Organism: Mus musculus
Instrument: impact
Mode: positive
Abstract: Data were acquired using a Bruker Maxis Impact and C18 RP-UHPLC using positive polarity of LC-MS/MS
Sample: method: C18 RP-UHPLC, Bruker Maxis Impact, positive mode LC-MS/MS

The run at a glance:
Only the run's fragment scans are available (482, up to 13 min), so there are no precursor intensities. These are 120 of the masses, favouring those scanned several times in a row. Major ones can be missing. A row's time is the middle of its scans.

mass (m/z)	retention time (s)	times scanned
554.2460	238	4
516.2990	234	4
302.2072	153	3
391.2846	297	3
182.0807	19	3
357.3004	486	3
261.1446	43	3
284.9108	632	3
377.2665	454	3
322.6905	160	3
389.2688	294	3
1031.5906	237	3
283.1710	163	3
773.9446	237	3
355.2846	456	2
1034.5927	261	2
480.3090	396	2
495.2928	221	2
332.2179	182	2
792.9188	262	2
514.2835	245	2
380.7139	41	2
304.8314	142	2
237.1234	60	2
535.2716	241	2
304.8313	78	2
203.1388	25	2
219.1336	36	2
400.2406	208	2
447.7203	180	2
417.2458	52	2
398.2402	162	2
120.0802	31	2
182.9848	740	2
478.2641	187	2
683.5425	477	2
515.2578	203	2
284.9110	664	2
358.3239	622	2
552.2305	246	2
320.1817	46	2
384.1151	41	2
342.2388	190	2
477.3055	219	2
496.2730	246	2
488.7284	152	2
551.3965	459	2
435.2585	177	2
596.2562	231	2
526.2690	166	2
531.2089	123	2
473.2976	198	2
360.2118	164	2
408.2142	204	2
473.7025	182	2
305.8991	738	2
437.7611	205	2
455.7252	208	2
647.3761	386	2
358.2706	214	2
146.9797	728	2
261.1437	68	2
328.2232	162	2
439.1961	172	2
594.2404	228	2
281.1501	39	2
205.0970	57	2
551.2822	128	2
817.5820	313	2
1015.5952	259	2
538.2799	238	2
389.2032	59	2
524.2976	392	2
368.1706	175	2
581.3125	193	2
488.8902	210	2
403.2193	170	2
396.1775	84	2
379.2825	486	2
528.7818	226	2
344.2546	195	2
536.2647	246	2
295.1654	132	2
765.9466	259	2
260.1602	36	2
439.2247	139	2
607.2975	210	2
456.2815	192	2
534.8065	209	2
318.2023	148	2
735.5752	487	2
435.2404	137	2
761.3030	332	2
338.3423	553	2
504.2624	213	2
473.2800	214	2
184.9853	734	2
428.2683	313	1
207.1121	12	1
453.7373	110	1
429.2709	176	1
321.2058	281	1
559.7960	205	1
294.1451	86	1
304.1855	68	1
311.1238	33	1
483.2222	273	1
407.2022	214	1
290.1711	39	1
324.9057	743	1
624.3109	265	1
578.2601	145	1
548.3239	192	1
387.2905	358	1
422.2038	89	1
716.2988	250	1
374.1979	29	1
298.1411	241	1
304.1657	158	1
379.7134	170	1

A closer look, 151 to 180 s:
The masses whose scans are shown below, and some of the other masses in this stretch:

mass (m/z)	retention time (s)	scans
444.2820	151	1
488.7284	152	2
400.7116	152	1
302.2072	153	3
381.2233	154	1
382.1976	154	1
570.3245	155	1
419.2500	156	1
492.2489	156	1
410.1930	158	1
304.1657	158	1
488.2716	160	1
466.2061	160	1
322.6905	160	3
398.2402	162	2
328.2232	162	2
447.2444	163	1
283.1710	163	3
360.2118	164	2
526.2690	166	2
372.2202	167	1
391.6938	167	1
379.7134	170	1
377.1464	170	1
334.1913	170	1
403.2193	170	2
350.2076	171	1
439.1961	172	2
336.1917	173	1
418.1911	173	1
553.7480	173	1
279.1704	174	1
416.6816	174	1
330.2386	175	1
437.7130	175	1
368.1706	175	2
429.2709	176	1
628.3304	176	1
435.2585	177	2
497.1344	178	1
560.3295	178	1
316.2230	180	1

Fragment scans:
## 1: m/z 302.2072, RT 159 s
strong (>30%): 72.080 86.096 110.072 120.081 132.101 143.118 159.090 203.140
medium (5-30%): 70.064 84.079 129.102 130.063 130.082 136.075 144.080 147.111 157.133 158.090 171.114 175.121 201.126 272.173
Likely formula C14H27N3O4 ([M+H]+, ion C14H28N3O4+). (p = 0.71).
Peak formulas, by exact mass:
70.064: C4H8N+
72.080: C4H10N+
84.079: C5H10N+
86.096: C5H12N+
110.072: C5H8N3+
132.101: C6H14NO2+
136.075: C8H10NO+
143.118: C7H15N2O+
144.080: C10H10N+
157.133: C8H17N2O+
Structure candidates for C14H27N3O4 [M+H]+, most likely first:
Gly-Ile-Ile, CCC(C)C(NC(=O)C(NC(=O)CN)C(C)CC)C(=O)O, p=0.21
Ala-Val-Ile, CCC(C)C(NC(=O)C(NC(=O)C(C)N)C(C)C)C(=O)O, p=0.08
Gly-Leu-Ile, CCC(C)C(NC(=O)C(CC(C)C)NC(=O)CN)C(=O)O, p=0.06
Gly-Ile-Leu, CCC(C)C(NC(=O)CN)C(=O)NC(CC(C)C)C(=O)O, p=0.06
Val-Ala-Ile, CCC(C)C(NC(=O)C(C)NC(=O)C(N)C(C)C)C(=O)O, p=0.06
something else, p=0.53

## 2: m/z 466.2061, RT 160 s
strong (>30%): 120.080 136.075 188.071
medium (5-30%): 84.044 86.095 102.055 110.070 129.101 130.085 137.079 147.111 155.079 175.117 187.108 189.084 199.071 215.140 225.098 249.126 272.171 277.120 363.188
Fragments with one fitting formula: 136.075 C8H10NO+, 110.070 C5H8N3+, 86.095 C5H12N+, 84.044 C4H6NO+.

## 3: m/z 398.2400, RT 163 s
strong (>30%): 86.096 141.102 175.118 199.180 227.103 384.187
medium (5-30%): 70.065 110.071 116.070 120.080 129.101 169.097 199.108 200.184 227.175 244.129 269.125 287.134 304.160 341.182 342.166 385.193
Fragments with one fitting formula: 141.102 C7H13N2O+, 116.070 C5H10NO2+, 110.071 C5H8N3+, 86.096 C5H12N+, 70.065 C4H8N+.

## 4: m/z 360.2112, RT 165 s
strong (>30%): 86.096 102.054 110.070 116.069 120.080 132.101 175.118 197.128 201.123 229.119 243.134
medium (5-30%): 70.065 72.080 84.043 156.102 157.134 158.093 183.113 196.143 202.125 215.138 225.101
Likely formula C16H29N3O6 ([M+H]+, ion C16H30N3O6+). (p = 0.97).
Peak formulas, by exact mass:
70.065: C4H8N+
72.080: C4H10N+
86.096: C5H12N+
102.054: C4H8NO2+
132.101: C6H14NO2+
156.102: C8H14NO2+
157.134: C8H17N2O+
183.113: C9H15N2O2+
196.143: C10H18N3O+
197.128: C10H17N2O2+
201.123: C9H17N2O3+
215.138: C10H19N2O3+
243.134: C11H19N2O4+
Structure candidates for C16H29N3O6 [M+H]+, most likely first:
Val-Glu-Leu, CC(C)CC(NC(=O)C(CCC(=O)O)NC(=O)C(N)C(C)C)C(=O)O, p=0.11
Glu-Leu-Val, CC(C)CC(NC(=O)C(N)CCC(=O)O)C(=O)NC(C(=O)O)C(C)C, p=0.06
Val-Glu-Ile, CCC(C)C(NC(=O)C(CCC(=O)O)NC(=O)C(N)C(C)C)C(=O)O, p=0.06
Glu-Val-Leu, CC(C)CC(NC(=O)C(NC(=O)C(N)CCC(=O)O)C(C)C)C(=O)O, p=0.04
Glu-Ile-Val, CCC(C)C(NC(=O)C(N)CCC(=O)O)C(=O)NC(C(=O)O)C(C)C, p=0.03
something else, p=0.70

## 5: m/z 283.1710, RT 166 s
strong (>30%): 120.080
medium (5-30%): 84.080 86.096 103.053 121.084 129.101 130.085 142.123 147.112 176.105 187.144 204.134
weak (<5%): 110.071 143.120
No confident match or formula.

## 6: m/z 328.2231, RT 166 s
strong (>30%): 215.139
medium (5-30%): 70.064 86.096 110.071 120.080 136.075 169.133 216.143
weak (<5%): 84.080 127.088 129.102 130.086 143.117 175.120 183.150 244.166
Likely formula C16H29N3O4 ([M+H]+, ion C16H30N3O4+). (p = 0.98).
Peak formulas, by exact mass:
70.064: C4H8N+
86.096: C5H12N+
110.071: C5H8N3+
130.086: C6H12NO2+
136.075: C8H10NO+
169.133: C9H17N2O+
215.139: C10H19N2O3+
Structure candidates for C16H29N3O4 [M+H]+, most likely first:
Leu-Pro-Val, CC(C)CC(N)C(=O)N1CCCC1C(=O)NC(C(=O)O)C(C)C, p=0.27
Ile-Pro-Val, CCC(C)C(N)C(=O)N1CCCC1C(=O)NC(C(=O)O)C(C)C, p=0.23
something else, p=0.50

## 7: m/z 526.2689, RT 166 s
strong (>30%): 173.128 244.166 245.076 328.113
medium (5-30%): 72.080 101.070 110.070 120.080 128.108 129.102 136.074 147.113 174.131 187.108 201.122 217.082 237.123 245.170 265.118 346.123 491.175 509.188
Fragments with one fitting formula: 173.128 C8H17N2O2+, 110.070 C5H8N3+, 101.070 C4H9N2O+, 72.080 C4H10N+.

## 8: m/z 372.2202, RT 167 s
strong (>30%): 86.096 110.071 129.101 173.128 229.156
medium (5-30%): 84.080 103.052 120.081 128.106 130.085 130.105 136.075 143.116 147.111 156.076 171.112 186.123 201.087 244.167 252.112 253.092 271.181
Fragments with one fitting formula: 156.076 C6H10N3O2+, 110.071 C5H8N3+, 86.096 C5H12N+.

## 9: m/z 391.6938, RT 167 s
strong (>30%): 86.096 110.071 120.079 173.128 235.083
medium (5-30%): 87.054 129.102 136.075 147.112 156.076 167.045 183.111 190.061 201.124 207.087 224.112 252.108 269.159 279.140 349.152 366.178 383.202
Fragments with one fitting formula: 156.076 C6H10N3O2+, 147.112 C6H15N2O2+, 110.071 C5H8N3+, 86.096 C5H12N+.

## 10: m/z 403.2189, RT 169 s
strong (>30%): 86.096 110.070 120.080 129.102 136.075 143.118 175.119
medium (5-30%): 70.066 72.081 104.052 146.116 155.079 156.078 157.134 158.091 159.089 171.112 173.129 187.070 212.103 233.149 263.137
Fragments with one fitting formula: 158.091 C6H12N3O2+, 143.118 C7H15N2O+, 136.075 C8H10NO+, 86.096 C5H12N+, 72.081 C4H10N+.

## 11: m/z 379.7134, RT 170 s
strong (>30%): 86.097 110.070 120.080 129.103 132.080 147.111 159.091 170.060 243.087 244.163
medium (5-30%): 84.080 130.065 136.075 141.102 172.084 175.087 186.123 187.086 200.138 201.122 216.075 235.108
Fragments with one fitting formula: 159.091 C10H11N2+, 141.102 C7H13N2O+, 132.080 C9H10N+, 130.065 C9H8N+, 86.097 C5H12N+.

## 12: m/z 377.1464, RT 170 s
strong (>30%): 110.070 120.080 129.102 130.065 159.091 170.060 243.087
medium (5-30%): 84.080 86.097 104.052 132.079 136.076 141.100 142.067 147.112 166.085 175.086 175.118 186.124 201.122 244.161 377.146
[M+H]+ of C17H20N4O6; best candidate, uncertain: Riboflavin, Cc1cc2nc3c(=O)[nH]c(=O)nc-3n(CC(O)C(O)C(O)CO)c2cc1C. (p = 0.62). Likely class: Pteridines and derivatives. This scan alone may not settle the call.
Peak formulas, by exact mass:
84.080: C5H10N+
110.070: C5H8N3+
130.065: C9H8N+
136.076: C8H10NO+
147.112: C6H15N2O2+
159.091: C10H11N2+
166.085: C9H12NO2+
170.060: C11H8NO+
175.086: C10H11N2O+
175.118: C6H15N4O2+
201.122: C9H17N2O3+
243.087: C12H11N4O2+
377.146: C17H21N4O6+ (precursor)
Structure candidates for C17H20N4O6 [M+H]+, most likely first:
Riboflavin, Cc1cc2nc3c(=O)[nH]c(=O)nc-3n(CC(O)C(O)C(O)CO)c2cc1C, p=0.62
Cc1cc2nc(-c3nnco3)c(=O)n(CC(O)C(O)C(O)CO)c2cc1C, p=0.09
Cc1cccc2c1nc1c(=O)n(C)c(=O)nc-1n2CC(O)C(O)C(O)CO, p=0.05
Cc1cc2nc3[nH]c(=O)n(CC(O)C(O)C(O)CO)c(=O)c3nc2cc1C, p=0.05
something else, p=0.19

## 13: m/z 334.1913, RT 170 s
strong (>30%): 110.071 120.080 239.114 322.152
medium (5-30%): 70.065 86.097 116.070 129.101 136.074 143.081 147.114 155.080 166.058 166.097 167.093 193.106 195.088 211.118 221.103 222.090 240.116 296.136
Fragments with one fitting formula: 143.081 C6H11N2O2+, 116.070 C5H10NO2+, 70.065 C4H8N+.

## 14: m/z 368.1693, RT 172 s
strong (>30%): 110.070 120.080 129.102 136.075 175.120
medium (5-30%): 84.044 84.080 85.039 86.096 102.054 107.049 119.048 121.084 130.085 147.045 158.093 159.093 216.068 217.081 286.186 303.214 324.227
Fragments with one fitting formula: 110.070 C5H8N3+, 107.049 C7H7O+, 102.054 C4H8NO2+, 86.096 C5H12N+, 85.039 C3H5N2O+, 84.044 C4H6NO+.

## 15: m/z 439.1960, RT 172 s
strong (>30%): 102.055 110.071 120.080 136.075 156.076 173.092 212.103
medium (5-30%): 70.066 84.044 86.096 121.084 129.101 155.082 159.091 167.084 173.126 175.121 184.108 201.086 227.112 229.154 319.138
Tentative composition C23H27N4O5+. The call may need more than this one scan. (p = 0.66).
Peak formulas, by exact mass:
84.044: C4H6NO+
86.096: C5H12N+
102.055: C4H8NO2+
110.071: C5H8N3+
136.075: C8H10NO+
155.082: C7H11N2O2+
156.076: C6H10N3O2+
159.091: C10H11N2+
173.092: C7H13N2O3+
184.108: C8H14N3O2+
201.086: C8H13N2O4+
212.103: C9H14N3O3+
227.112: C9H15N4O3+
229.154: C11H21N2O3+
319.138: C15H19N4O4+
Structure candidates for C23H26N4O5 [M+H]+, most likely first:
CC(N)C(=O)NC(Cc1ccc(O)cc1)C(=O)NC(Cc1c[nH]c2ccccc12)C(=O)O, p=0.28
something else, p=0.72

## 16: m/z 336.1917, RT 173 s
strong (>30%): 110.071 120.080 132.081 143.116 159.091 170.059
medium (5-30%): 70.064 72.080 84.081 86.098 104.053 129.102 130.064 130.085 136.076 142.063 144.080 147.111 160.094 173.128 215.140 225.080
Likely formula C17H25N3O4 ([M+H]+, ion C17H26N3O4+). This scan alone may not settle the call. (p = 0.93).
Peak formulas, by exact mass:
72.080: C4H10N+
84.081: C5H10N+
110.071: C5H8N3+
130.064: C9H8N+
130.085: C6H12NO2+
132.081: C9H10N+
136.076: C8H10NO+
144.080: C10H10N+
147.111: C6H15N2O2+
159.091: C10H11N2+
170.059: C11H8NO+
173.128: C8H17N2O2+
Structure candidates for C17H25N3O4 [M+H]+, most likely first:
Gly-Leu-Phe, CC(C)CC(NC(=O)CN)C(=O)NC(Cc1ccccc1)C(=O)O, p=0.13
Ala-Val-Phe, CC(N)C(=O)NC(C(=O)NC(Cc1ccccc1)C(=O)O)C(C)C, p=0.06
Val-Ala-Phe, CC(NC(=O)C(N)C(C)C)C(=O)NC(Cc1ccccc1)C(=O)O, p=0.05
Leu-Gly-Phe, CC(C)CC(N)C(=O)NCC(=O)NC(Cc1ccccc1)C(=O)O, p=0.03
something else, p=0.73

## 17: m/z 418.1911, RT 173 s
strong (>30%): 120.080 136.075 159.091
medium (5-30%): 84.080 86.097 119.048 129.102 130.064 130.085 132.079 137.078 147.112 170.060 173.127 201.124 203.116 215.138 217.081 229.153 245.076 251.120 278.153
Fragments with one fitting formula: 159.091 C10H11N2+, 147.112 C6H15N2O2+, 86.097 C5H12N+, 84.080 C5H10N+.

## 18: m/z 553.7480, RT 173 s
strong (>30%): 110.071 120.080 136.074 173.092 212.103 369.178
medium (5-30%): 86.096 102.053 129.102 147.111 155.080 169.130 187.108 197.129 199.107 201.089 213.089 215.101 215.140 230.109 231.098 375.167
Fragments with one fitting formula: 110.071 C5H8N3+, 86.096 C5H12N+.

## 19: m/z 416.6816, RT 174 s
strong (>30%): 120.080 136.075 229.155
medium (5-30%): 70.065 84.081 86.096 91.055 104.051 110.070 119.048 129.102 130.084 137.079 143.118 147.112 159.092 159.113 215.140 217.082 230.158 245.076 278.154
Fragments with one fitting formula: 159.113 C7H15N2O2+, 159.092 C10H11N2+, 147.112 C6H15N2O2+, 143.118 C7H15N2O+, 136.075 C8H10NO+, 91.055 C7H7+, 86.096 C5H12N+, 70.065 C4H8N+.

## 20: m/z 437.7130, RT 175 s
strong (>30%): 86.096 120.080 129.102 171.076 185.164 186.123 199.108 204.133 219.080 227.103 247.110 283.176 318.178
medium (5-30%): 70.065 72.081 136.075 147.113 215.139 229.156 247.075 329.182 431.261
Fragments with one fitting formula: 147.113 C6H15N2O2+, 136.075 C8H10NO+, 86.096 C5H12N+, 72.081 C4H10N+, 70.065 C4H8N+.

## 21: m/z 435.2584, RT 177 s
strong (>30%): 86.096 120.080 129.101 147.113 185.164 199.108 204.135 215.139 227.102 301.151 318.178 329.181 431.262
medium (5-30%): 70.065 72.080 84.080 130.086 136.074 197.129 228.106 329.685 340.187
Fragments with one fitting formula: 147.113 C6H15N2O2+, 86.096 C5H12N+, 84.080 C5H10N+, 72.080 C4H10N+, 70.065 C4H8N+.

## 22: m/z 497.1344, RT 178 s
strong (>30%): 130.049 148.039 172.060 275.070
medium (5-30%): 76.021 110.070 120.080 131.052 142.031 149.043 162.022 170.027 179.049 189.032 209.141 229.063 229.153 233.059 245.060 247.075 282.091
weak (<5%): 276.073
Likely formula C20H24N4O9S ([M+H]+, ion C20H25N4O9S+). (p = 0.80). Likely class: Carboxylic acids and derivatives.
Peak formulas, by exact mass:
76.021: C2H6NS+
110.070: C5H8N3+
130.049: C5H8NO3+
142.031: C6H8NOS+
148.039: C8H6NO2+
162.022: C5H8NO3S+
170.027: C7H8NO2S+
172.060: C7H10NO4+
179.049: C13H7O+
282.091: C8H16N3O8+
Structure candidates for C20H24N4O9S [M+H]+, most likely first:
CC(=O)NC(CCC(=O)NC(CSC(=O)c1ccccc1NC=O)C(=O)NCC(=O)O)C(=O)O (in silico), p=0.10
something else, p=0.90

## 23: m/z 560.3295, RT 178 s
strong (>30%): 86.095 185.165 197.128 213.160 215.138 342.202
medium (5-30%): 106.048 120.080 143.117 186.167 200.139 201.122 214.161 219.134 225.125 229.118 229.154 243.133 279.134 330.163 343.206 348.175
Tentatively CCC(C)C(NC(=O)C(NC(=O)C(CC(C)C)NC(=O)C(N)CCC(=O)O)C(C)C)C(=O)NC(CO)C(=O)O or a related isomer (C25H45N5O9, [M+H]+). (p = 0.52).
Peak formulas, by exact mass:
86.095: C5H12N+
143.117: C7H15N2O+
185.165: C10H21N2O+
197.128: C10H17N2O2+
200.139: C9H18N3O2+
201.122: C9H17N2O3+
213.160: C11H21N2O2+
215.138: C10H19N2O3+
229.118: C10H17N2O4+
229.154: C11H21N2O3+
243.133: C11H19N2O4+
279.134: C14H19N2O4+
330.163: C14H24N3O6+
348.175: C14H26N3O7+

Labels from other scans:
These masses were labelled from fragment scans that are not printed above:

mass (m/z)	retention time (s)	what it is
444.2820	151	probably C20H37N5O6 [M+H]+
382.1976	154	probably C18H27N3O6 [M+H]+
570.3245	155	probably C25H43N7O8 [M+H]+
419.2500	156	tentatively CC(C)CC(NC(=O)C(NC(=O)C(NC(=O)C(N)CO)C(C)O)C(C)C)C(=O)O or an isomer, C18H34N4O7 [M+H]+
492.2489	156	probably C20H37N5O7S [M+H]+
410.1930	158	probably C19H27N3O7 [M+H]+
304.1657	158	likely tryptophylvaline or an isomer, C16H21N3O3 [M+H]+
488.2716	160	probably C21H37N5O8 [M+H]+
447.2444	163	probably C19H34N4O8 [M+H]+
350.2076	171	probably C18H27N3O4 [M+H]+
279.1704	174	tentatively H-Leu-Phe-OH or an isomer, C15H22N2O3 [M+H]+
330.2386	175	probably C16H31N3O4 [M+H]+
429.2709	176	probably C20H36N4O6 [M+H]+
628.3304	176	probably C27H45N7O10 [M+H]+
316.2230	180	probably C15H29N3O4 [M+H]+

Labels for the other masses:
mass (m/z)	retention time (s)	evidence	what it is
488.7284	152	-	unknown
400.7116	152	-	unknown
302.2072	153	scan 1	probably C14H27N3O4 [M+H]+
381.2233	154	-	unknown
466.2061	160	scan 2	unknown
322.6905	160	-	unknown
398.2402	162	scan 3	unknown
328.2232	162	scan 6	probably C16H29N3O4 [M+H]+
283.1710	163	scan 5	unknown
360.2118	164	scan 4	probably C16H29N3O6 [M+H]+
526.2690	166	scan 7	unknown
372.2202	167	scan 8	unknown
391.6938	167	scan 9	unknown
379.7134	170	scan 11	unknown
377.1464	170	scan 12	tentatively Riboflavin, C17H20N4O6 [M+H]+
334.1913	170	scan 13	unknown
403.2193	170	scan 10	unknown
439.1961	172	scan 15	tentatively C23H27N4O5+
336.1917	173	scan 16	probably C17H25N3O4 [M+H]+
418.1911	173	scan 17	unknown
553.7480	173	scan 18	unknown
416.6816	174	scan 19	unknown
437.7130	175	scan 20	unknown
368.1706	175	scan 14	unknown
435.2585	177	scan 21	unknown
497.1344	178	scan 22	probably C20H24N4O9S [M+H]+
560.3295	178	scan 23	tentatively CCC(C)C(NC(=O)C(NC(=O)C(CC(C)C)NC(=O)C(N)CCC(=O)O)C(C)C)C(=O)NC(CO)C(=O)O or an isomer, C25H45N5O9 [M+H]+